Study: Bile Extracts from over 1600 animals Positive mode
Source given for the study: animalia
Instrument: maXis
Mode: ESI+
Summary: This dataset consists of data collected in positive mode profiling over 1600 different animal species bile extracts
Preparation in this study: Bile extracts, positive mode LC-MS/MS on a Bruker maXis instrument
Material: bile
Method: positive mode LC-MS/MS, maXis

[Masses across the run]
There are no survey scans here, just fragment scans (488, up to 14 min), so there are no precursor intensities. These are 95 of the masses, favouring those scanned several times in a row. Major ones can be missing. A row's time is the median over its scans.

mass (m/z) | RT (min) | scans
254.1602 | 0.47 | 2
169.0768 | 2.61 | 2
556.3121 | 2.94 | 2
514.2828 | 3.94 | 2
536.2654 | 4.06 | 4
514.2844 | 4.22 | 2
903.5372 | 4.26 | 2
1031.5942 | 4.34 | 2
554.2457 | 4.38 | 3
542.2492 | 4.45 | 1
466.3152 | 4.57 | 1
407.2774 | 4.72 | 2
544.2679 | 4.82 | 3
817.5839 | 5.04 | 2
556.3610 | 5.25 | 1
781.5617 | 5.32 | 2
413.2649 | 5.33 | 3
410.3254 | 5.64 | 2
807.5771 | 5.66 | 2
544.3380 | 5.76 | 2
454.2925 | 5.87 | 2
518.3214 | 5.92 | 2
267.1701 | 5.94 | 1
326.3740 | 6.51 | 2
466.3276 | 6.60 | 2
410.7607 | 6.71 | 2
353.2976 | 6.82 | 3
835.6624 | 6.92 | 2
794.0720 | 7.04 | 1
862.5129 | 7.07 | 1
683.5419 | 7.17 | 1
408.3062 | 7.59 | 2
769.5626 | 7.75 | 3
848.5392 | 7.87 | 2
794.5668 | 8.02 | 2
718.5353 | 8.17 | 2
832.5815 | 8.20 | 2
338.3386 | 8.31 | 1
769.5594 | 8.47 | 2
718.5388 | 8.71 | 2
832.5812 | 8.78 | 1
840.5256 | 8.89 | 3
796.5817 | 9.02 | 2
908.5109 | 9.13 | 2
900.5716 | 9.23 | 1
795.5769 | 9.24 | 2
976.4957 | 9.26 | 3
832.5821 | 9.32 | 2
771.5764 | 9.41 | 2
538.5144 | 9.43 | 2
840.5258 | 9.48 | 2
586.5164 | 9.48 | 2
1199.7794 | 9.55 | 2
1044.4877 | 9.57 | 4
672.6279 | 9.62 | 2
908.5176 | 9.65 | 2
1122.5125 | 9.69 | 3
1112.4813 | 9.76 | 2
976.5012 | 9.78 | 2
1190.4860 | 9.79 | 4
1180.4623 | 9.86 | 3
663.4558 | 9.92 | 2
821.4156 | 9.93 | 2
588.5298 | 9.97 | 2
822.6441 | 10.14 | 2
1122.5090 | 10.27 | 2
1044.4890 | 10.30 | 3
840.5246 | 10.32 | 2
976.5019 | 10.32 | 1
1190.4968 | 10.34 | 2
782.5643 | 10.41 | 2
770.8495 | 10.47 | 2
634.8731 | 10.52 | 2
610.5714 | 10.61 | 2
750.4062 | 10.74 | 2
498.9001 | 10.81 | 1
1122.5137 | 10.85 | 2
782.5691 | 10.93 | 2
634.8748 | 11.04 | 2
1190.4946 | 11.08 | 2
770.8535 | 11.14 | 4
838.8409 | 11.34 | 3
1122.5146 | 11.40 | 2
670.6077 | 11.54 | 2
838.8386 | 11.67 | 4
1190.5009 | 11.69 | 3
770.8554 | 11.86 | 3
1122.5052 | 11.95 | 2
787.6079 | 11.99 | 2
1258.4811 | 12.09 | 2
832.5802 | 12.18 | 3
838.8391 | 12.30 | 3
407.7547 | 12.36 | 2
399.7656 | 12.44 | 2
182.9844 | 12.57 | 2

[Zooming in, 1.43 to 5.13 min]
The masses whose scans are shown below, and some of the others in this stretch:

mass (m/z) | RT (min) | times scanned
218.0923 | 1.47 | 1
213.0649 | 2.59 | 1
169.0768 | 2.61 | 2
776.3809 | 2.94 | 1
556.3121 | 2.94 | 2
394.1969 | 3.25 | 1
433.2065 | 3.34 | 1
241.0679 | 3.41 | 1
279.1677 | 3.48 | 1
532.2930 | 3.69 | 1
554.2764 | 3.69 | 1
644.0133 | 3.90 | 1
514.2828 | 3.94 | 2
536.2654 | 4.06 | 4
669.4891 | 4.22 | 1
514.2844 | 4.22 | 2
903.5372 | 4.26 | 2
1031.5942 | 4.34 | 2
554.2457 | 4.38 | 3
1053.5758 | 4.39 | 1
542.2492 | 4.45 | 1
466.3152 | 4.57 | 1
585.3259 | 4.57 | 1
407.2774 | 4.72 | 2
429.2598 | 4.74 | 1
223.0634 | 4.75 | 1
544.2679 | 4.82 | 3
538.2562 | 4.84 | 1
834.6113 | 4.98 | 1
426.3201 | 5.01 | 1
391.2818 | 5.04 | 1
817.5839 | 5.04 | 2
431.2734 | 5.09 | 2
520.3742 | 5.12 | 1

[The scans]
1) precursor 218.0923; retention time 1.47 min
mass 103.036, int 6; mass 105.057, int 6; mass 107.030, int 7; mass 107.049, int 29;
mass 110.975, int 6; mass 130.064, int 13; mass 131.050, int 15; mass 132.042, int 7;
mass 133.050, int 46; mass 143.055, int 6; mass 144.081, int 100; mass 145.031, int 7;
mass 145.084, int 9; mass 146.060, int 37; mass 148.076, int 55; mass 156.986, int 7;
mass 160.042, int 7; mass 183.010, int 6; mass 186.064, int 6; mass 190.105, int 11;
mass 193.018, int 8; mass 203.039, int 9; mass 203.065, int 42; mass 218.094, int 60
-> C11H12N3O2+; most likely C11H11N3O2 as [M+H]+. No structure assigned. (p = 0.73). Class: Carboxylic acids and derivatives.
Fragment ions: 107.049 = C7H7O+ | 130.064 = C9H8N+ | 131.050 = C9H7O+ | 144.081 = C10H10N+ | 146.060 = C9H8NO+ | 148.076 = C9H10NO+ | 186.064 = C10H8N3O+ | 218.094 = precursor
Chance of each structure for C11H11N3O2 [M+H]+: CN1C(=N)NC(=O)C1=Cc1ccc(O)cc1, p=0.33 | not listed, p=0.67

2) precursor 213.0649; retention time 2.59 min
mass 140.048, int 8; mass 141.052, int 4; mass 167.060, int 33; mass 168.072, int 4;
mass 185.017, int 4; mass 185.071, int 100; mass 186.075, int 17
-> C12H9N2O2+; most likely C12H8N2O2 as [M+H]+. No structure assigned. A better scan would help confirm this. (p = 0.80).
Fragment ions: 140.048 = C10H6N+ | 167.060 = C11H7N2+ | 185.071 = C11H9N2O+
Chance of each structure for C12H8N2O2 [M+H]+: 9H-beta-carboline-3-carboxylic acid, O=C(O)c1cc2c3ccccc3nc-2c[nH]1, p=0.11 | 9H-pyrido[3,4-b]indole-3-carboxylic acid, O=C(O)c1cc2c(cn1)[nH]c1ccccc12, p=0.04 | not listed, p=0.85

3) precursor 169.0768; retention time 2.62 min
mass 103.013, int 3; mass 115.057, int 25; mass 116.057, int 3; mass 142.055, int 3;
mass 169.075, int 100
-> Composition C11H9N2+; not identified further. A better scan would help confirm this.

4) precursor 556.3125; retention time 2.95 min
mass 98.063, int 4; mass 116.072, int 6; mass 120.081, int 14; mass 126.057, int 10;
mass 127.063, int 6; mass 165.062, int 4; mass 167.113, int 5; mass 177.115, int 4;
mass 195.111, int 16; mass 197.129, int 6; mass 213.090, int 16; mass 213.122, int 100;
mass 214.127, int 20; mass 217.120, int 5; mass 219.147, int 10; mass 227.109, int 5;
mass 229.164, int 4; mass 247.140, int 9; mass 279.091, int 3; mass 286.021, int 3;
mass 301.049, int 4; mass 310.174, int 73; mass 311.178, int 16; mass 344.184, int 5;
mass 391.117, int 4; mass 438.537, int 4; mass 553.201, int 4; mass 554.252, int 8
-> C29H42N5O6+; most likely C29H41N5O6 as [M+H]+. No structure assigned. (p = 0.94). Class: Polypeptides.
Fragment ions: 120.081 = C8H10N+ | 167.113 = C4H15N4O3+ | 197.129 = C10H17N2O2+ | 213.090 = C14H13O2+ | 213.122 = C10H17N2O3+ | 219.147 = C13H19N2O+ | 247.140 = C9H19N4O4+
Chance of each structure for C29H41N5O6 [M+H]+: CC(C)C(NC(=O)C(N)Cc1ccccc1)C(=O)N1CCCC1C(=O)N1CCCC1C(=O)N1CCCC1C(=O)O (in silico), p=0.10 | CC(C)C(N)C(=O)NC(Cc1ccccc1)C(=O)N1CCCC1C(=O)N1CCCC1C(=O)N1CCCC1C(=O)O (in silico), p=0.04 | not listed, p=0.86

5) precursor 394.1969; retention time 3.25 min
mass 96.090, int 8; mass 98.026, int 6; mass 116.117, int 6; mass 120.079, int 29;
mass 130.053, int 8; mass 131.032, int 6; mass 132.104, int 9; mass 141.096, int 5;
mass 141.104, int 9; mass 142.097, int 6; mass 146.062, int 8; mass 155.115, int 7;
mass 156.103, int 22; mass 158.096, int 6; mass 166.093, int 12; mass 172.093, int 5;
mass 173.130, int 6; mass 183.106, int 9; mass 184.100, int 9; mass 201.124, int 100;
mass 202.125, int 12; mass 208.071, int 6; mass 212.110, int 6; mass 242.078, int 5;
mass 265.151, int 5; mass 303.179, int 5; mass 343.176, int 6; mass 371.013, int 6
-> C19H28N3O6+; most likely C19H27N3O6 as [M+H]+. No structure assigned. A better scan would help confirm this. (p = 0.88).
Fragment ions: 116.117 = C5H14N3+ | 120.079 = C8H10N+ | 141.104 = C7H13N2O+ | 142.097 = C6H12N3O+ | 158.096 = C11H12N+ | 173.130 = C8H17N2O2+ | 201.124 = C9H17N2O3+ | 208.071 = C9H10N3O3+ | 242.078 = C9H12N3O5+

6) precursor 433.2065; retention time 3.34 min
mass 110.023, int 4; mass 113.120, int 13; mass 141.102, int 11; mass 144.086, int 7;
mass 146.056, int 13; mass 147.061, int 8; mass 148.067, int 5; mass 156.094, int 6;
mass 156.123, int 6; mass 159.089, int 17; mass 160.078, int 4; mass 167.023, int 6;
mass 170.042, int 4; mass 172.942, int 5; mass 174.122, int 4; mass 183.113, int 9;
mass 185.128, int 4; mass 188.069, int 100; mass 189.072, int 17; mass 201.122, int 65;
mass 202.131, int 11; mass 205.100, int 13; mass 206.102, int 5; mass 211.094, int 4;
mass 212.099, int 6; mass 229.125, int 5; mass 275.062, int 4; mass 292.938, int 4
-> Tentative composition C21H29N4O6+. (p = 0.61).
Fragment ions: 110.023 = C5H4NO2+ | 141.102 = C7H13N2O+ | 146.056 = C4H8N3O3+ | 174.122 = C7H16N3O2+ | 183.113 = C9H15N2O2+ | 185.128 = C9H17N2O2+ | 188.069 = C11H10NO2+ | 201.122 = C9H17N2O3+ | 205.100 = C16H13+
Chance of each structure for C21H28N4O6 [M+H]+: CC(C)CC(NC(=O)C(N)CC(=O)O)C(=O)NC(Cc1c[nH]c2ccccc12)C(=O)O, p=0.16 | CCC(C)C(NC(=O)C(N)CC(=O)O)C(=O)NC(Cc1c[nH]c2ccccc12)C(=O)O, p=0.10 | CC(C)CC(N)C(=O)NC(CC(=O)O)C(=O)NC(Cc1c[nH]c2ccccc12)C(=O)O, p=0.10 | CC(C)C(N)C(=O)NC(CCC(=O)O)C(=O)NC(Cc1c[nH]c2ccccc12)C(=O)O, p=0.06 | CC(C)C(NC(=O)C(N)CCC(=O)O)C(=O)NC(Cc1c[nH]c2ccccc12)C(=O)O, p=0.04 | not listed, p=0.54

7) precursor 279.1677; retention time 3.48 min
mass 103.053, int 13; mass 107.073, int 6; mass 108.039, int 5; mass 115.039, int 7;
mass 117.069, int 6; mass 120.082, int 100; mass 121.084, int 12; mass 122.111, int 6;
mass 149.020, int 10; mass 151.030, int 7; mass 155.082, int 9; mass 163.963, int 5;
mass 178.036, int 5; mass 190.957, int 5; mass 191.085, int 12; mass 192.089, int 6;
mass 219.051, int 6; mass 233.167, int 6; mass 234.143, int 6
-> C15H23N2O3+; most likely C15H22N2O3 as [M+H]+. No structure assigned. (p = 0.89). Class: Carboxylic acids and derivatives.
Fragment ions: 103.053 = C8H7+ | 115.039 = C5H7O3+ | 117.069 = C9H9+ | 120.082 = C8H10N+ | 155.082 = C7H11N2O2+ | 233.167 = C14H21N2O+
Chance of each structure for C15H22N2O3 [M+H]+: H-Phe-Leu-OH, CC(C)CC(NC(=O)C(N)Cc1ccccc1)C(=O)O, p=0.13 | not listed, p=0.87

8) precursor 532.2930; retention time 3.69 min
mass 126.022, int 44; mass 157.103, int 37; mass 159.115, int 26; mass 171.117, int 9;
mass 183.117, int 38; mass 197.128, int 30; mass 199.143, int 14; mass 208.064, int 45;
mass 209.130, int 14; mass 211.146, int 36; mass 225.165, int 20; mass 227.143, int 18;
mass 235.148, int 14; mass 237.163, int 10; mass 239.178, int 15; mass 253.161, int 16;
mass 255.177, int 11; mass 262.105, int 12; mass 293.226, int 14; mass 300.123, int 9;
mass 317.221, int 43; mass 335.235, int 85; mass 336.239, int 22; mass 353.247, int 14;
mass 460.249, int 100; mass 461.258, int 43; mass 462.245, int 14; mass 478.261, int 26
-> [M+H]+ of C26H45NO8S; a weak lead is CC(CCC(=O)NCCS(=O)(=O)O)C1CCC2C3C(O)CC4C(O)C(O)CCC4(C)C3CC(O)C12C or something close to it. (p = 0.50). Class: Steroids and steroid derivatives.
Fragment ions: 126.022 = C2H8NO3S+ | 171.117 = C13H15+ | 183.117 = C14H15+ | 208.064 = C7H14NO4S+ | 209.130 = C16H17+ | 211.146 = C16H19+ | 227.143 = C16H19O+ | 235.148 = C18H19+ | 237.163 = C18H21+ | 239.178 = C18H23+ | 255.177 = C15H27OS+ | 262.105 = C14H16NO4+ | 335.235 = C24H31O+ | 460.249 = C26H38NO4S+ | 461.258 = C23H41O7S+ | 478.261 = C26H40NO5S+

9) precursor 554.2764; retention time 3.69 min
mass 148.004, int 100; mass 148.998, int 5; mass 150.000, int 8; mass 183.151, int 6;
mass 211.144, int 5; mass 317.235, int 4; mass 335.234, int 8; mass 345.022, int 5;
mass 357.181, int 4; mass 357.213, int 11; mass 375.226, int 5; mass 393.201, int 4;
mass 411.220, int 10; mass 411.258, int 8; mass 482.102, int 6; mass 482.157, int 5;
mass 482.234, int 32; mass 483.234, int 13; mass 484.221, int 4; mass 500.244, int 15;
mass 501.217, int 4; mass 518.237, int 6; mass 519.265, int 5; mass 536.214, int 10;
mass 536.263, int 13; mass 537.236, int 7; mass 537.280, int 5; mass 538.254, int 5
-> Appears at about the same time as scan 8, and the two masses fit one molecule, C26H45NO8S, as [M+H]+ there and [M+Na]+ here. The ion is then C26H45NNaO8S+.
Fragment ions: 483.234 = C23H40NaO7S+ | 536.263 = C26H43NNaO7S+

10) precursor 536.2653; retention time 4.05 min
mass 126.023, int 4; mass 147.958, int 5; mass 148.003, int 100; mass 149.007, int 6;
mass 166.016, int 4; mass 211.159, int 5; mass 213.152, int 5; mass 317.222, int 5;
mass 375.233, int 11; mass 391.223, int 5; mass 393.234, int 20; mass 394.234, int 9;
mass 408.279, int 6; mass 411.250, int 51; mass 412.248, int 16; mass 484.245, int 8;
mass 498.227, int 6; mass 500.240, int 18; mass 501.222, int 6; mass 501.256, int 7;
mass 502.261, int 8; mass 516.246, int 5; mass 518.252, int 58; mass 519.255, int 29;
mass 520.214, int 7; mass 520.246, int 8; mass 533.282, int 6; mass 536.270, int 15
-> [M+Na]+ of C26H43NO7S; a weak lead is CC(CCC(=O)NCCS(=O)(=O)O)C1CCC2C3C(O)CC4CC(O)CCC4(C)C3CC(=O)C12C or something close to it. (p = 0.59). Class: Steroids and steroid derivatives.
Fragment ions: 126.023 = C2H8NO3S+ | 166.016 = C4H8NO4S+ | 518.252 = C26H41NNaO6S+ | 536.270 = precursor

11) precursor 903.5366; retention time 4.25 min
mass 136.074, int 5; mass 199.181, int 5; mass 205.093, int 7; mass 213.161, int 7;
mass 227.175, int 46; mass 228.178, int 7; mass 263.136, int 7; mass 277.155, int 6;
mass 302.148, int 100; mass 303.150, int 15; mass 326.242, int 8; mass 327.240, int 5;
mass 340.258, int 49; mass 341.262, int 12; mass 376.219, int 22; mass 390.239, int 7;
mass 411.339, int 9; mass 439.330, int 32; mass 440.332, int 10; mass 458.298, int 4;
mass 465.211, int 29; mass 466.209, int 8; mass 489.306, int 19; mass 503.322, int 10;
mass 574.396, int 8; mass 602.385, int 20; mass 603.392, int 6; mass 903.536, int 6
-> Tentative composition C48H71N8O9+. (p = 0.69).
Fragment ions: 199.181 = C11H23N2O+ | 903.536 = precursor

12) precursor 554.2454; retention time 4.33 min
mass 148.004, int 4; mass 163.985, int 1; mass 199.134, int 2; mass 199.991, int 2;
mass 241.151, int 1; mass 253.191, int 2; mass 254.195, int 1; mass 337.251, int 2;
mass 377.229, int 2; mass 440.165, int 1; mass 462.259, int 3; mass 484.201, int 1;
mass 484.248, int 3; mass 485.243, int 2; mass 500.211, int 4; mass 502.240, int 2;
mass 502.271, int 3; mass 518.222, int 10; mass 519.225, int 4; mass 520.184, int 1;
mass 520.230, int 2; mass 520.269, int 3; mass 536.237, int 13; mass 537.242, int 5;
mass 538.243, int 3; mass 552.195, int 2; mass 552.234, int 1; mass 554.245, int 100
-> Tentative composition C29H36N3O8+. A better scan would help confirm this. (p = 0.73).
Fragment ions: 199.134 = C11H19O3+ | 253.191 = C14H25N2O2+ | 440.165 = C24H26NO7+ | 484.201 = C26H30NO8+ | 484.248 = C26H34N3O6+ | 536.237 = C29H34N3O7+ | 554.245 = precursor

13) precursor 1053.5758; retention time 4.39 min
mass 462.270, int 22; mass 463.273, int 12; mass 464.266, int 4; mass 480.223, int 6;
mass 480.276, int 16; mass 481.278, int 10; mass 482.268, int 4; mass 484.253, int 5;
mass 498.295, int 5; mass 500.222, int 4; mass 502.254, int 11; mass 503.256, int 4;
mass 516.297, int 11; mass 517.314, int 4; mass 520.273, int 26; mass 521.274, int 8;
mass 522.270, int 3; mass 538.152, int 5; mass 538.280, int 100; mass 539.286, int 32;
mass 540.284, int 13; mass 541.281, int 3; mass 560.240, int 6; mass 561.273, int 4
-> Composition C52H90N2NaO14S2+; not identified further. Some main peaks are unassigned, so the spectrum may be mixed.

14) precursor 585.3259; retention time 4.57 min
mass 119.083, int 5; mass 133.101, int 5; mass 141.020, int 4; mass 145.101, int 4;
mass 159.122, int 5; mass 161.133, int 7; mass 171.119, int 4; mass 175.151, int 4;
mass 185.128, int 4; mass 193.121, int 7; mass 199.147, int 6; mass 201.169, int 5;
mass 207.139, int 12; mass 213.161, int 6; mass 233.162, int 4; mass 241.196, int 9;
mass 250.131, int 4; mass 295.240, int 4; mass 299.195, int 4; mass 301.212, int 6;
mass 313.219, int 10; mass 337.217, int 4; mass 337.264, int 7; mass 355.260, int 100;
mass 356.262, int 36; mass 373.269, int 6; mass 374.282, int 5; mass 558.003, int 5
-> [M+H]+ of C30H48O11; a weak lead is Cholic acid glucuronide, CC(CCC(=O)O)C1CCC2C3C(O)CC4CC(OC5OC(C(=O)O)C(O)C(O)C5O)CCC4(C)C3CC(O)C12C or something close to it. (p = 0.59). Class: Steroids and steroid derivatives.
Fragment ions: 133.101 = C10H13+ | 145.101 = C11H13+ | 161.133 = C12H17+ | 193.121 = C12H17O2+ | 199.147 = C15H19+ | 207.139 = C13H19O2+ | 241.196 = C18H25+ | 313.219 = C21H29O2+ | 355.260 = C24H35O2+ | 373.269 = C24H37O3+
Chance of each structure for C30H48O11 [M+H]+: Cholic acid glucuronide, CC(CCC(=O)O)C1CCC2C3C(O)CC4CC(OC5OC(C(=O)O)C(O)C(O)C5O)CCC4(C)C3CC(O)C12C, p=0.10 | hyocholate 6-O-(beta-glucuronate), CC(CCC(=O)O)C1CCC2C3C(O)C(OC4OC(C(=O)O)C(O)C(O)C4O)C4CC(O)CCC4(C)C3CCC12C, p=0.04 | not listed, p=0.86

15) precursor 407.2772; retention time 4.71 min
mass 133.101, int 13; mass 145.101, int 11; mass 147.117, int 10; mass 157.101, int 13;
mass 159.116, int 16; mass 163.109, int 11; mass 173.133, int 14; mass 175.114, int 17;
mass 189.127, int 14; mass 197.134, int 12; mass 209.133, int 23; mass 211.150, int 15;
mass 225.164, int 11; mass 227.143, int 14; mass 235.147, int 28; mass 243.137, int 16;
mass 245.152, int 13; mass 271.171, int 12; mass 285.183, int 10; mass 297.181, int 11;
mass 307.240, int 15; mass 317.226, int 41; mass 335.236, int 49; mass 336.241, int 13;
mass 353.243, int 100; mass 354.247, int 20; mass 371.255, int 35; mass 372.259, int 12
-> Composition C24H39O5+; not identified further. (p = 1.00). Class: Steroids and steroid derivatives.
Fragment ions: 133.101 = C10H13+ | 145.101 = C11H13+ | 147.117 = C11H15+ | 157.101 = C12H13+ | 159.116 = C12H15+ | 173.133 = C13H17+ | 189.127 = C13H17O+ | 197.134 = C15H17+ | 209.133 = C16H17+ | 211.150 = C16H19+ | 245.152 = C16H21O2+ | 307.240 = C23H31+ | 317.226 = C24H29+ | 335.236 = C24H31O+ | 353.243 = C24H33O2+ | 371.255 = C24H35O3+

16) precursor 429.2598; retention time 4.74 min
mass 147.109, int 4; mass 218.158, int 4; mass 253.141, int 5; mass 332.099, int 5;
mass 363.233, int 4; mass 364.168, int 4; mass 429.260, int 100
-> Composition C24H38NaO5+; not identified further. A better scan would help confirm this.

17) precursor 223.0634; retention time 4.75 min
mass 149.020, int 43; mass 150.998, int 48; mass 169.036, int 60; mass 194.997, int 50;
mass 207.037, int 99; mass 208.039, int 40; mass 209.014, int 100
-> Likely siloxane background ion. A better scan would help confirm this. (p = 0.93)

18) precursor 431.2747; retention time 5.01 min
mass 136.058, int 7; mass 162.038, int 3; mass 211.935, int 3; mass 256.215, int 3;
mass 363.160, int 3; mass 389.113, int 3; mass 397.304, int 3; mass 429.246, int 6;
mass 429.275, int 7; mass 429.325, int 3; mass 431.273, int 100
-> Composition C24H40NaO5+; not identified further. A better scan would help confirm this.

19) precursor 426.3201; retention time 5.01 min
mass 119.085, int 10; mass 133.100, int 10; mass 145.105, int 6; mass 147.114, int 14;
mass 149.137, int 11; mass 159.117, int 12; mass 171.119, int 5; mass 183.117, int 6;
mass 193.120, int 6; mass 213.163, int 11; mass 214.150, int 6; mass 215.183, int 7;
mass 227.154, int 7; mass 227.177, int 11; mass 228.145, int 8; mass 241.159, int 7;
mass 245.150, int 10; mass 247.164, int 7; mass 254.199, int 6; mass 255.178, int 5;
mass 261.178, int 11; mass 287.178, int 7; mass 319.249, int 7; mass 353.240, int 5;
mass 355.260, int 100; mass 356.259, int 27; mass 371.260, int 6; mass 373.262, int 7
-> Composition C24H44NO5+; not identified further. (p = 0.98). Class: Steroids and steroid derivatives.
Fragment ions: 119.085 = C9H11+ | 133.100 = C10H13+ | 159.117 = C12H15+ | 183.117 = C14H15+ | 213.163 = C16H21+ | 227.177 = C17H23+ | 319.249 = C17H35O5+ | 355.260 = C24H35O2+ | 356.259 = C23H34NO2+

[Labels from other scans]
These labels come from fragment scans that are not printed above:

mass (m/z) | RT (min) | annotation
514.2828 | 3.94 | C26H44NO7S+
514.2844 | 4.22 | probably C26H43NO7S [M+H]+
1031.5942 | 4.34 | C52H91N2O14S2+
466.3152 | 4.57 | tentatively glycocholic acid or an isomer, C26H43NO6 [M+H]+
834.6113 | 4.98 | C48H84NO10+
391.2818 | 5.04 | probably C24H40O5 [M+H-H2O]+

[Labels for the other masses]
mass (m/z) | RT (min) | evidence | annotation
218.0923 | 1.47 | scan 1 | probably C11H11N3O2 [M+H]+
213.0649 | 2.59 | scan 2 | probably C12H8N2O2 [M+H]+
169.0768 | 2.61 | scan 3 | probably C11H9N2+
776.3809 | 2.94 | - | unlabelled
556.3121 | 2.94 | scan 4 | probably C29H41N5O6 [M+H]+
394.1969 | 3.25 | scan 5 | probably C19H27N3O6 [M+H]+
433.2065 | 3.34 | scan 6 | tentatively C21H29N4O6+
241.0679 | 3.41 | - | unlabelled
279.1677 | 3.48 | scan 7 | probably C15H22N2O3 [M+H]+
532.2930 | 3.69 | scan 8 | tentatively CC(CCC(=O)NCCS(=O)(=O)O)C1CCC2C3C(O)CC4C(O)C(O)CCC4(C)C3CC(O)C12C or an isomer, C26H45NO8S [M+H]+
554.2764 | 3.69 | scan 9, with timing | probably [M+Na]+ of the molecule that gives 532.2930 (C26H45NO8S)
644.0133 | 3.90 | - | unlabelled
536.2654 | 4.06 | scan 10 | tentatively CC(CCC(=O)NCCS(=O)(=O)O)C1CCC2C3C(O)CC4CC(O)CCC4(C)C3CC(=O)C12C or an isomer, C26H43NO7S [M+Na]+
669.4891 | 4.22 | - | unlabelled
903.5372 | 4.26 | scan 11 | tentatively C48H71N8O9+
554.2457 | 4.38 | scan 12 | tentatively C29H36N3O8+
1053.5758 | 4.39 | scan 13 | probably C52H90N2NaO14S2+ (the spectrum may be mixed)
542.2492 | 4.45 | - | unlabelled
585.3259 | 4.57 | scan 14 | tentatively Cholic acid glucuronide or an isomer, C30H48O11 [M+H]+
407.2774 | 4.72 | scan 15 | C24H39O5+
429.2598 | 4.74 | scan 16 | probably C24H38NaO5+
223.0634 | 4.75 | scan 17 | probably a siloxane background ion
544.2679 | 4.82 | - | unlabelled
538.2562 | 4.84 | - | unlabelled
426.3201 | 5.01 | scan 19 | C24H44NO5+
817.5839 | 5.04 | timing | probably [2M+H]+ of the molecule that gives 391.2818 (C24H40O5)
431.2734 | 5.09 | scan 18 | probably C24H40NaO5+
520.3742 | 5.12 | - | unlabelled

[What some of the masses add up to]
- At 3.69 min, 2 masses probably come from one molecule, tentatively CC(CCC(=O)NCCS(=O)(=O)O)C1CCC2C3C(O)CC4C(O)C(O)CCC4(C)C3CC(O)C12C or an isomer (C26H45NO8S): 532.2930 [M+H]+ and 554.2764 [M+Na]+.
- At 5.04 min, 2 masses probably come from one molecule, C24H40O5: 391.2818 [M+H-H2O]+ and 817.5839 [2M+H]+.